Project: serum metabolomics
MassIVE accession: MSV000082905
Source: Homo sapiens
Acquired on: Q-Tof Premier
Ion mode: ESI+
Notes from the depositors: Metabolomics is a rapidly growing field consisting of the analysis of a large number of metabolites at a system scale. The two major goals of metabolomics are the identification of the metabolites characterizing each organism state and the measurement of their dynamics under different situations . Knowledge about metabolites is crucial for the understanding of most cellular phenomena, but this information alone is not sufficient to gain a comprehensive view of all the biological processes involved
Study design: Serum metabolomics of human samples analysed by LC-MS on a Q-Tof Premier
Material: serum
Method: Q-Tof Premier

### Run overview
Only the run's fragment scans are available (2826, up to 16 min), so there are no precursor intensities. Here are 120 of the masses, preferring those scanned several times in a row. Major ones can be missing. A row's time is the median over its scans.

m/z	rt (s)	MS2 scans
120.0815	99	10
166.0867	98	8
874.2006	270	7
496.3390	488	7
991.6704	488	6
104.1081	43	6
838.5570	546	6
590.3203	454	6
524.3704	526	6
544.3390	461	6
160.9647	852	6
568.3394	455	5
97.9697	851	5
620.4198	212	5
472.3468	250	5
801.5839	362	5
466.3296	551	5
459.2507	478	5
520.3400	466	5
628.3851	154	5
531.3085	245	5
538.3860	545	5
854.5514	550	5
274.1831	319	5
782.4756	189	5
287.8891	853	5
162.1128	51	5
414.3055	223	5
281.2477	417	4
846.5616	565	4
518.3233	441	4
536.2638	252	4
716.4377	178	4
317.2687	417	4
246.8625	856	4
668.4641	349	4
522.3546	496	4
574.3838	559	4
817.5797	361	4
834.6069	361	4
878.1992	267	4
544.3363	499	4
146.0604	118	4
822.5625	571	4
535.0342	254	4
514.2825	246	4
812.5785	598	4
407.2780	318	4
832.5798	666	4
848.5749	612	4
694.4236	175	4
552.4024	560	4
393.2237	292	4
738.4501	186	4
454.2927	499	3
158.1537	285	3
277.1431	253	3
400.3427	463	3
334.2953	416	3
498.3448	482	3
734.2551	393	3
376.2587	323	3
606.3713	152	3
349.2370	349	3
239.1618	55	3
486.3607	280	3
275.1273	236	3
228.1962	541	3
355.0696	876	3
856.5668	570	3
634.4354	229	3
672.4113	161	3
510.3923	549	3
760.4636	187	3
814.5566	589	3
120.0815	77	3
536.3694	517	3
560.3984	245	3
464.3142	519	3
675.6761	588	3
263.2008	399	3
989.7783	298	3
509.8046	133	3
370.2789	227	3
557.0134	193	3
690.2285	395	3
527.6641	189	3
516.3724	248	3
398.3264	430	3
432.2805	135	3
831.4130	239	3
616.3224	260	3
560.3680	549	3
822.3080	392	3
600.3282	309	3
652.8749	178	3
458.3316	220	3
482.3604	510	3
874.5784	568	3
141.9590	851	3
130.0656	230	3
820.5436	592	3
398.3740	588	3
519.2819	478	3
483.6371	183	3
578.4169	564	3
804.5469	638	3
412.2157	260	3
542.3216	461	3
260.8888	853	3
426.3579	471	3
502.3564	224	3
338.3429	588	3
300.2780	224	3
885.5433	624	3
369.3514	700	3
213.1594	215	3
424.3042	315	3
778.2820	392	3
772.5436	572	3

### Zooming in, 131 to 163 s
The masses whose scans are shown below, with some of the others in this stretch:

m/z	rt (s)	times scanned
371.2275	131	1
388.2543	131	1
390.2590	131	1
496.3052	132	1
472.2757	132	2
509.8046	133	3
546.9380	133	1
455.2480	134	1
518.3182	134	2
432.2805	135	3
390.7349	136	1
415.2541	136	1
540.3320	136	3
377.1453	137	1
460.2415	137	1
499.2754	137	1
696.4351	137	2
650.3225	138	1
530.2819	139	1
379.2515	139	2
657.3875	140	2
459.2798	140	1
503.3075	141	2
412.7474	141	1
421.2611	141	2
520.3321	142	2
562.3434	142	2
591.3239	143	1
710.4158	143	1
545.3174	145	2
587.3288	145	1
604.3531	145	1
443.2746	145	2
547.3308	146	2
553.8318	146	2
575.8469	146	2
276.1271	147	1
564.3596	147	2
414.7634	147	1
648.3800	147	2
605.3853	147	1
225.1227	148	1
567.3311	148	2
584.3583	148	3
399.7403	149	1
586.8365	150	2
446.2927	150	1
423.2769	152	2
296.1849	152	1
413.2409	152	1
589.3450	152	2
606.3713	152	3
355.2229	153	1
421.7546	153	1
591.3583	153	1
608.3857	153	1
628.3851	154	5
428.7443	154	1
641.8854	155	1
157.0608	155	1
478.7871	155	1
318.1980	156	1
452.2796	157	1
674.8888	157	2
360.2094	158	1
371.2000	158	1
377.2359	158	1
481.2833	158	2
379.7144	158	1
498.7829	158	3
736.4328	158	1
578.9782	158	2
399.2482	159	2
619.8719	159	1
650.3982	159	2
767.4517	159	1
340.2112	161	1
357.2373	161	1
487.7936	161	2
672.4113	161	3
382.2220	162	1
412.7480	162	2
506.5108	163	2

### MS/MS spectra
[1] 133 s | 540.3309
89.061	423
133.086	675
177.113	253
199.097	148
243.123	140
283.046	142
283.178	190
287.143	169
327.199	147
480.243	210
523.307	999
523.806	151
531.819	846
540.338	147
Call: Losses from the precursor: NH3 to 523.307. By mass alone: 89.061 C4H9O2+. Commonly read as 89.061 (polyethylene glycol unit), though other structures fit. No confident formula. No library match.

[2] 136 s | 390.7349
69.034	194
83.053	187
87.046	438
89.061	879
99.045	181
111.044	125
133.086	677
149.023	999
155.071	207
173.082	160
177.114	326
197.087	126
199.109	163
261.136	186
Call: By mass alone: 89.061 C4H9O2+. Commonly read as 89.061 (polyethylene glycol unit), though other structures fit. No confident formula. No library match.

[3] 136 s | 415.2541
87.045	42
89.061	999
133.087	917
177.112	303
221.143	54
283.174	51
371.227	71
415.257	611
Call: Nonaethylene glycol, C18H38O10, [M+H]+, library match (level 2). SMILES OCCOCCOCCOCCOCCOCCOCCOCCOCCO. Belongs to Organic oxygen compounds / Organooxygen compounds.

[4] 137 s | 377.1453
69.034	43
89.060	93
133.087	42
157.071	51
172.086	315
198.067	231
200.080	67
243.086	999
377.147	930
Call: [M+H]+ of C17H20N4O6. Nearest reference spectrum Riboflavin, Cc1cc2nc3c(=O)[nH]c(=O)nc-3n(CC(O)C(O)C(O)CO)c2cc1C; the fit is partial, so an isomer is as likely. Belongs to Pteridines and derivatives.

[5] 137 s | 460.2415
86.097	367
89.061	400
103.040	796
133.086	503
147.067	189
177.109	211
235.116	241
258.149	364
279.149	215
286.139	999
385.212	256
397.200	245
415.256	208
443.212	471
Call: Losses from the precursor: C2H5NO2 to 385.212. By mass alone: 103.040 C4H7O3+, 89.061 C4H9O2+, 86.097 C5H12N+. Commonly read as 89.061 (polyethylene glycol unit), 86.097 (leucine or isoleucine immonium), though other structures fit. No confident formula. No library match.

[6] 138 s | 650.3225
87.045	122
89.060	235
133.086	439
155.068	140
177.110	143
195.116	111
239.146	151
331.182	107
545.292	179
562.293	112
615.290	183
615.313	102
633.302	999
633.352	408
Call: Losses from the precursor: NH3 to 633.302, H2O + NH3 to 615.290. By mass alone: 89.060 C4H9O2+, 87.045 C4H7O2+. Commonly read as 89.060 (polyethylene glycol unit), though other structures fit. No confident formula. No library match.

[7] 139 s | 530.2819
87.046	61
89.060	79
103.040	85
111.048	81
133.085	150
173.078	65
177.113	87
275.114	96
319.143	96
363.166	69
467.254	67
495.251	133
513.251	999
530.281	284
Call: Losses from the precursor: H2O + NH3 to 495.251. By mass alone: 89.060 C4H9O2+. No confident formula. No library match.

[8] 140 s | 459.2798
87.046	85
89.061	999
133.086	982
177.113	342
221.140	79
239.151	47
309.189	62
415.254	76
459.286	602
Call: Level 3: C20H42O11 | [M+H]+ | decaethylene glycol or isomer | OCCOCCOCCOCCOCCOCCOCCOCCOCCOCCO. Belongs to Organic oxygen compounds / Organooxygen compounds.

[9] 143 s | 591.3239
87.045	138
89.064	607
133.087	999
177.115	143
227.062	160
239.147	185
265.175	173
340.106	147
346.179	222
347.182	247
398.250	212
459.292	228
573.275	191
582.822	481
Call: By mass alone: 87.045 C4H7O2+. No confident formula. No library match.

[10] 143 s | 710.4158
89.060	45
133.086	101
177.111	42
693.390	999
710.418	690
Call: Losses from the precursor: NH3 to 693.390. Tentative formulas, best first: C43H56N3O6+, score 0.17; C36H60N3O11+, score 0.09. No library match.

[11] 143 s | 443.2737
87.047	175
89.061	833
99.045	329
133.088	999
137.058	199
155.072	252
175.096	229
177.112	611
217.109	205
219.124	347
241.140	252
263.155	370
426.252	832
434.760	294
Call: Losses from the precursor: NH3 to 426.252. By mass alone: 99.045 C5H7O2+, 89.061 C4H9O2+. Commonly read as 89.061 (polyethylene glycol unit), though other structures fit. No confident formula. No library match.

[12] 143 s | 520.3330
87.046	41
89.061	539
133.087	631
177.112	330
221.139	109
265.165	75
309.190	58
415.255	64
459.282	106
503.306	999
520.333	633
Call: [M+NH4]+ of C22H46O12. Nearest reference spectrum undecaethylene glycol, C(COCCOCCOCCO)OCCOCCOCCOCCOCCOCCOCCO; the fit is partial, so an isomer is as likely. Belongs to Organic oxygen compounds / Organooxygen compounds.

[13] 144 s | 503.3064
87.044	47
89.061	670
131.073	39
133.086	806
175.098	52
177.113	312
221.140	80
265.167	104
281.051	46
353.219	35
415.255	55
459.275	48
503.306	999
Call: Comes out with scan 12, and together they fit one molecule, C22H46O12, as [M+NH4]+ there and [M+H]+ here. [M+H]+ of C22H46O12. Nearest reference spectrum undecaethylene glycol, OCCOCCOCCOCCOCCOCCOCCOCCOCCOCCOCCO; the fit is partial, so an isomer is as likely. Compound class: Organic oxygen compounds > Organooxygen compounds.

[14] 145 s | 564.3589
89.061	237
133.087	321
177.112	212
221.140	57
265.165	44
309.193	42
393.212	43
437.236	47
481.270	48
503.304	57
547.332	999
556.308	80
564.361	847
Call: Losses from the precursor: NH3 to 547.332. Likely dodecaethylene glycol, OCCOCCOCCOCCOCCOCCOCCOCCOCCOCCOCCOCCO (C24H50O13, [M+NH4]+). Class: Organooxygen compounds.
Ranked candidates for C24H50O13 [M+NH4]+:
- dodecaethylene glycol, OCCOCCOCCOCCOCCOCCOCCOCCOCCOCCOCCOCCO, p=75%
- other, p=25%

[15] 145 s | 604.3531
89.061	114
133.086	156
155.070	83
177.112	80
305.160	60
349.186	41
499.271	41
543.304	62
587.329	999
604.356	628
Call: Ion C26H54NO14+, likely [M+NH4]+ of C26H50O14; structure open.

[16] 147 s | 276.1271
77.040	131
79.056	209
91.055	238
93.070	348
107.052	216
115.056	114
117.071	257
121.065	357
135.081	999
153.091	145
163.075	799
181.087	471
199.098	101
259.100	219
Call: Ion C12H22NO4S+, likely [M+NH4]+ of C12H18O4S; structure open.

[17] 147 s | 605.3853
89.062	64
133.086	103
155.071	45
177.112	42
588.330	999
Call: Composition C26H57N2O13+; not identified further. Another ion of the same compound would help confirm this. Much of the strong signal is not assigned to this ion.

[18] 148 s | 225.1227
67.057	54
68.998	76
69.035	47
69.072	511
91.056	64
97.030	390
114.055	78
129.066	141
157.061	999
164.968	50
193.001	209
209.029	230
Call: Fragments: 157.061 C6H9N2O3+, 129.066 C5H9N2O2+, 97.030 C5H5O2+. Ion C11H17N2O3+, likely [M+H]+ of C11H16N2O3; structure open.

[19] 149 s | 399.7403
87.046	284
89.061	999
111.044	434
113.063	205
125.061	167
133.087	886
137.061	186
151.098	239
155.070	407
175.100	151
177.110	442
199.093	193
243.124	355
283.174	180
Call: By mass alone: 125.061 C7H9O2+, 89.061 C4H9O2+, 87.046 C4H7O2+. Commonly read as 89.061 (polyethylene glycol unit), though other structures fit. No confident formula. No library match.

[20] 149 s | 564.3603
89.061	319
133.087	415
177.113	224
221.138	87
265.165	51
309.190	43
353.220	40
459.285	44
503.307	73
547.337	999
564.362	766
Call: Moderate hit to dodecaethylene glycol, OCCOCCOCCOCCOCCOCCOCCOCCOCCOCCOCCOCCO; C24H50O13 as [M+NH4]+. The formula is firmer than the structure. Compound class: Organic oxygen compounds > Organooxygen compounds.

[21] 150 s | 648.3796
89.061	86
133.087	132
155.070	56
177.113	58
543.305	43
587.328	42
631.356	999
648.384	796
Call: Ion C28H58NO15+, likely [M+NH4]+ of C28H54O15; structure open.
Ranked candidates for C28H54O15 [M+NH4]+:
- OCCOCCOCCOCCOCCOCCOC1COC2C(OCCOCCOCCOCCOCCO)COC12 (in silico), p=8%
- O=C(O)CCCCC(=O)OCCOCCOCCOCCOCCOCCOCCOCCOCCOCCOCCO, p=5%
- other, p=87%

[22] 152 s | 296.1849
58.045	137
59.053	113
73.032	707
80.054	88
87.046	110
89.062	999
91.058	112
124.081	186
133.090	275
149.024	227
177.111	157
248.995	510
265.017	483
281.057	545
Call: Ion formula probably C16H26NO4+. Much of the strong signal is not assigned to this ion.

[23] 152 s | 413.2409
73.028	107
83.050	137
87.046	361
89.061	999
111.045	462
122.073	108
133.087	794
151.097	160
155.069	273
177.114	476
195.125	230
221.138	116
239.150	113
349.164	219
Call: By mass alone: 111.045 C6H7O2+, 89.061 C4H9O2+, 73.028 C3H5O2+. Commonly read as 89.061 (polyethylene glycol unit), though other structures fit. No confident formula. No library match.

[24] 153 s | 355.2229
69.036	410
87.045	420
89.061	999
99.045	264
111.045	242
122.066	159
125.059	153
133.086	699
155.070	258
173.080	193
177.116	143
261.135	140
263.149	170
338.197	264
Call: Ion formula probably C16H36O6P+. This spectrum alone may not be enough to confirm it.

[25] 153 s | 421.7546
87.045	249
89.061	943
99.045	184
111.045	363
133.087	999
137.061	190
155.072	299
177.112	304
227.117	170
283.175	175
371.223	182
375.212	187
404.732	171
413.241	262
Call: Losses from the precursor: NH3 to 404.732. By mass alone: 111.045 C6H7O2+, 99.045 C5H7O2+, 89.061 C4H9O2+, 87.045 C4H7O2+. Commonly read as 89.061 (polyethylene glycol unit), though other structures fit. No confident formula. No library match.

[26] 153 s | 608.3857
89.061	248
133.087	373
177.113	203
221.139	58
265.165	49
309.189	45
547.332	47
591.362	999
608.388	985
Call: Losses from the precursor: NH3 to 591.362. Likely HO-PEG13-OH, OCCOCCOCCOCCOCCOCCOCCOCCOCCOCCOCCOCCOCCO (C26H54O14, [M+NH4]+). Class: Organooxygen compounds.
Ranked candidates for C26H54O14 [M+NH4]+:
- HO-PEG13-OH, OCCOCCOCCOCCOCCOCCOCCOCCOCCOCCOCCOCCOCCO, p=84%
- other, p=16%

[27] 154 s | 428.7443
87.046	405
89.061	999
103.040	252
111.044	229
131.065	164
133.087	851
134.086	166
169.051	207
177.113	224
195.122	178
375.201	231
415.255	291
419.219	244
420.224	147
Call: By mass alone: 103.040 C4H7O3+, 89.061 C4H9O2+, 87.046 C4H7O2+. Commonly read as 89.061 (polyethylene glycol unit), though other structures fit. No confident formula. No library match.

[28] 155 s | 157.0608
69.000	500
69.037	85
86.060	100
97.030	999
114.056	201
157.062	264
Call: Assigned ions: 114.056 C5H8NO2+, 97.030 C5H5O2+, 86.060 C4H8NO+. Ion C6H9N2O3+, likely [M+H]+ of C6H8N2O3; structure open. Class: Diazines.
Ranked candidates for C6H8N2O3 [M+H]+:
- 5-ethyl-1,3-diazinane-2,4,6-trione, CCC1C(=O)NC(=O)NC1=O, p=27%
- 6-(hydroxymethylidene)-5-methyl-1,3-diazinane-2,4-dione, CC1C(=O)NC(=O)NC1=CO, p=13%
- other, p=60%

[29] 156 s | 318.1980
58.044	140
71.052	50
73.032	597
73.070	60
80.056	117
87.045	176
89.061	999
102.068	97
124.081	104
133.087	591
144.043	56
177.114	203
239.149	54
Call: By mass alone: 89.061 C4H9O2+, 87.045 C4H7O2+. Commonly read as 89.061 (polyethylene glycol unit), though other structures fit. No confident formula. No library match.

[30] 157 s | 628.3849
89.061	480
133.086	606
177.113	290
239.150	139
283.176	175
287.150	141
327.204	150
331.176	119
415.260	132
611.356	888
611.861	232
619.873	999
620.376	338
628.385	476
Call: By mass alone: 89.061 C4H9O2+. Commonly read as 89.061 (polyethylene glycol unit), though other structures fit. No confident formula. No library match.

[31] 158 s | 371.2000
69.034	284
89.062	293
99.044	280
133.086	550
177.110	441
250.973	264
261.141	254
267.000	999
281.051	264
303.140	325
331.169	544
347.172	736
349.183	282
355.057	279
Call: Losses from the precursor: C5H8 to 303.140. No confident formula. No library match.

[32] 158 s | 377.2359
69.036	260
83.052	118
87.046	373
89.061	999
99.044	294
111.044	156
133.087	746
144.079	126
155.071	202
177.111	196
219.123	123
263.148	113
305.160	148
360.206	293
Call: Ion formula probably C22H33O5+.

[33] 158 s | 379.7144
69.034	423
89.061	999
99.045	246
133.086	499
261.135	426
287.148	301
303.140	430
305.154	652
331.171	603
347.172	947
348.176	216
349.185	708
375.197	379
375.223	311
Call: By mass alone: 89.061 C4H9O2+. Commonly read as 89.061 (polyethylene glycol unit), though other structures fit. No confident formula. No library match.

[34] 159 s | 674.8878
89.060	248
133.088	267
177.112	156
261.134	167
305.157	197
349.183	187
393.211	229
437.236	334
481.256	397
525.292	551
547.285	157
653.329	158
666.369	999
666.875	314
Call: By mass alone: 89.060 C4H9O2+. Commonly read as 89.060 (polyethylene glycol unit), though other structures fit. No confident formula. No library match.

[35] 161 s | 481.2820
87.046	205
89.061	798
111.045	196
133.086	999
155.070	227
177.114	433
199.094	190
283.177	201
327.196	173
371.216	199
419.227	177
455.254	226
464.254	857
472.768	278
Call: By mass alone: 111.045 C6H7O2+, 89.061 C4H9O2+. Commonly read as 89.061 (polyethylene glycol unit), though other structures fit. No confident formula. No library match.

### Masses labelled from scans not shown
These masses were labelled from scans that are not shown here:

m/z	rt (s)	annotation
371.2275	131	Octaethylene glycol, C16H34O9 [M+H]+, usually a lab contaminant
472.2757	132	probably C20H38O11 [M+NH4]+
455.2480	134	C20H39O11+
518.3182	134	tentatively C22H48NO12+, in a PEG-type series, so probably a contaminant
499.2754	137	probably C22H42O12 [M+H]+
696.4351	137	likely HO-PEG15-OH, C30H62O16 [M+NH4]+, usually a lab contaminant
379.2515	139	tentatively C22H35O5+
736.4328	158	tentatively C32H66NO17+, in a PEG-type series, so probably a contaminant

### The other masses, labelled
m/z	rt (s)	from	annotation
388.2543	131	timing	probably [M+NH4]+ of the molecule that gives 371.2275 (Octaethylene glycol), usually a lab contaminant
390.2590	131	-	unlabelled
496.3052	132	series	likely a PEG-type polymer or detergent, one of a series with steps of C2H4O
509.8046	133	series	likely a PEG-type polymer or detergent, one of a series with steps of C2H4O
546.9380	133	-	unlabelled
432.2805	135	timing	probably [M+NH4]+ of the molecule that gives 415.2541 (putatively Nonaethylene glycol), usually a lab contaminant
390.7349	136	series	likely a PEG-type polymer or detergent, one of a series with steps of C2H4O
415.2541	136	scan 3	putatively Nonaethylene glycol, C18H38O10 [M+H]+, usually a lab contaminant
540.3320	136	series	likely a PEG-type polymer or detergent, one of a series with steps of C2H4O
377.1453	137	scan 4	tentatively Riboflavin or an isomer, C17H20N4O6 [M+H]+
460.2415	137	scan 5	unlabelled
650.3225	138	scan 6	unlabelled
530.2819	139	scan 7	unlabelled
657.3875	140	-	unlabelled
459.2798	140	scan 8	tentatively decaethylene glycol or an isomer, C20H42O11 [M+H]+, usually a lab contaminant
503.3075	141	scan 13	tentatively undecaethylene glycol or an isomer, C22H46O12 [M+H]+, usually a lab contaminant
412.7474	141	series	likely a PEG-type polymer or detergent, one of a series with steps of C2H4O
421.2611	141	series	likely a PEG-type polymer or detergent, one of a series with steps of C2H4O
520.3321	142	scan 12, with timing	probably [M+NH4]+ of the molecule that gives 503.3075 (tentatively undecaethylene glycol or an isomer), usually a lab contaminant
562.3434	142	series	likely a PEG-type polymer or detergent, one of a series with steps of C2H4O
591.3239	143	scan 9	unlabelled
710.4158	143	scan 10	unlabelled
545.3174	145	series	likely a PEG-type polymer or detergent, one of a series with steps of C2H4O
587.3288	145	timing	probably [M+H]+ of the molecule that gives 604.3531 (C26H50O14), in a PEG-type series, so probably a contaminant
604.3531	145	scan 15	probably C26H50O14 [M+NH4]+, in a PEG-type series, so probably a contaminant
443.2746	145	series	likely a PEG-type polymer or detergent, one of a series with steps of C2H4O
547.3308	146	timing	probably [M+H]+ of the molecule that gives 564.3596 (likely dodecaethylene glycol), usually a lab contaminant
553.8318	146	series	likely a PEG-type polymer or detergent, one of a series with steps of C2H4O
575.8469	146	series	likely a PEG-type polymer or detergent, one of a series with steps of C2H4O
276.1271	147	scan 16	probably C12H18O4S [M+NH4]+
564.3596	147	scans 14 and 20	likely dodecaethylene glycol, C24H50O13 [M+NH4]+, usually a lab contaminant
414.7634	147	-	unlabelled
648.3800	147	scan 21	probably C28H54O15 [M+NH4]+, in a PEG-type series, so probably a contaminant
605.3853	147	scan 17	probably C26H57N2O13+ (the spectrum may be mixed)
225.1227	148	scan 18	probably C11H16N2O3 [M+H]+
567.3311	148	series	likely a PEG-type polymer or detergent, one of a series with steps of C2H4O
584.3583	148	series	likely a PEG-type polymer or detergent, one of a series with steps of C2H4O
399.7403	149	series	likely a PEG-type polymer or detergent, one of a series with steps of C2H4O
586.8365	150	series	likely a PEG-type polymer or detergent, one of a series with steps of C2H4O
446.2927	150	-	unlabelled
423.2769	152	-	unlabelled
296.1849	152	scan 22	tentatively C16H26NO4+ (the spectrum may be mixed), in a PEG-type series, so probably a contaminant
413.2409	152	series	likely a PEG-type polymer or detergent, one of a series with steps of C2H4O
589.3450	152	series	likely a PEG-type polymer or detergent, one of a series with steps of C2H4O
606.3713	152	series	likely a PEG-type polymer or detergent, one of a series with steps of C2H4O
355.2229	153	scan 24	tentatively C16H36O6P+, in a PEG-type series, so probably a contaminant
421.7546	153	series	likely a PEG-type polymer or detergent, one of a series with steps of C2H4O
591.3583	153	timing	probably [M+H]+ of the molecule that gives 608.3857 (likely HO-PEG13-OH), usually a lab contaminant
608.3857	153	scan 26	likely HO-PEG13-OH, C26H54O14 [M+NH4]+, usually a lab contaminant
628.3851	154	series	likely a PEG-type polymer or detergent, one of a series with steps of C2H4O
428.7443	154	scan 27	unlabelled
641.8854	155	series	likely a PEG-type polymer or detergent, one of a series with steps of C2H4O
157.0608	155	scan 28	probably C6H8N2O3 [M+H]+
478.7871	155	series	likely a PEG-type polymer or detergent, one of a series with steps of C2H4O
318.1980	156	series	likely a PEG-type polymer or detergent, one of a series with steps of C2H4O
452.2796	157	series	likely a PEG-type polymer or detergent, one of a series with steps of C2H4O
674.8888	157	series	likely a PEG-type polymer or detergent, one of a series with steps of C2H4O
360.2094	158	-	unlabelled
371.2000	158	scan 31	unlabelled
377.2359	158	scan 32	tentatively C22H33O5+, in a PEG-type series, so probably a contaminant
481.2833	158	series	likely a PEG-type polymer or detergent, one of a series with steps of C2H4O
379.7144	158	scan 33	unlabelled
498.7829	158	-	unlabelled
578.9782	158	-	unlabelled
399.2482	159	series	likely a PEG-type polymer or detergent, one of a series with steps of C2H4O
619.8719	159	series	likely a PEG-type polymer or detergent, one of a series with steps of C2H4O
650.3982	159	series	likely a PEG-type polymer or detergent, one of a series with steps of C2H4O
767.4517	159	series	likely a PEG-type polymer or detergent, one of a series with steps of C2H4O
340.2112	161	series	likely a PEG-type polymer or detergent, one of a series with steps of C2H4O
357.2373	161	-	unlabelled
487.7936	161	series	likely a PEG-type polymer or detergent, one of a series with steps of C2H4O
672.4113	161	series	likely a PEG-type polymer or detergent, one of a series with steps of C2H4O
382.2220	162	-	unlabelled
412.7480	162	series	likely a PEG-type polymer or detergent, one of a series with steps of C2H4O
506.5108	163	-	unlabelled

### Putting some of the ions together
- At 131 s, 2 masses probably come from one molecule, Octaethylene glycol (C16H34O9), usually a lab contaminant: 371.2275 [M+H]+ and 388.2543 [M+NH4]+.
- At 136 s, 2 masses probably come from one molecule, putatively Nonaethylene glycol (C18H38O10), usually a lab contaminant: 415.2541 [M+H]+ and 432.2805 [M+NH4]+.
- At 141 s, 2 masses probably come from one molecule, tentatively undecaethylene glycol or an isomer (C22H46O12), usually a lab contaminant: 503.3075 [M+H]+ and 520.3321 [M+NH4]+.
- At 145 s, 2 masses probably come from one molecule, C26H50O14, in a PEG-type series, so probably a contaminant: 604.3531 [M+NH4]+ and 587.3288 [M+H]+.
- At 147 s, 2 masses probably come from one molecule, likely dodecaethylene glycol (C24H50O13), usually a lab contaminant: 564.3596 [M+NH4]+ and 547.3308 [M+H]+.
- At 153 s, 2 masses probably come from one molecule, likely HO-PEG13-OH (C26H54O14), usually a lab contaminant: 608.3857 [M+NH4]+ and 591.3583 [M+H]+.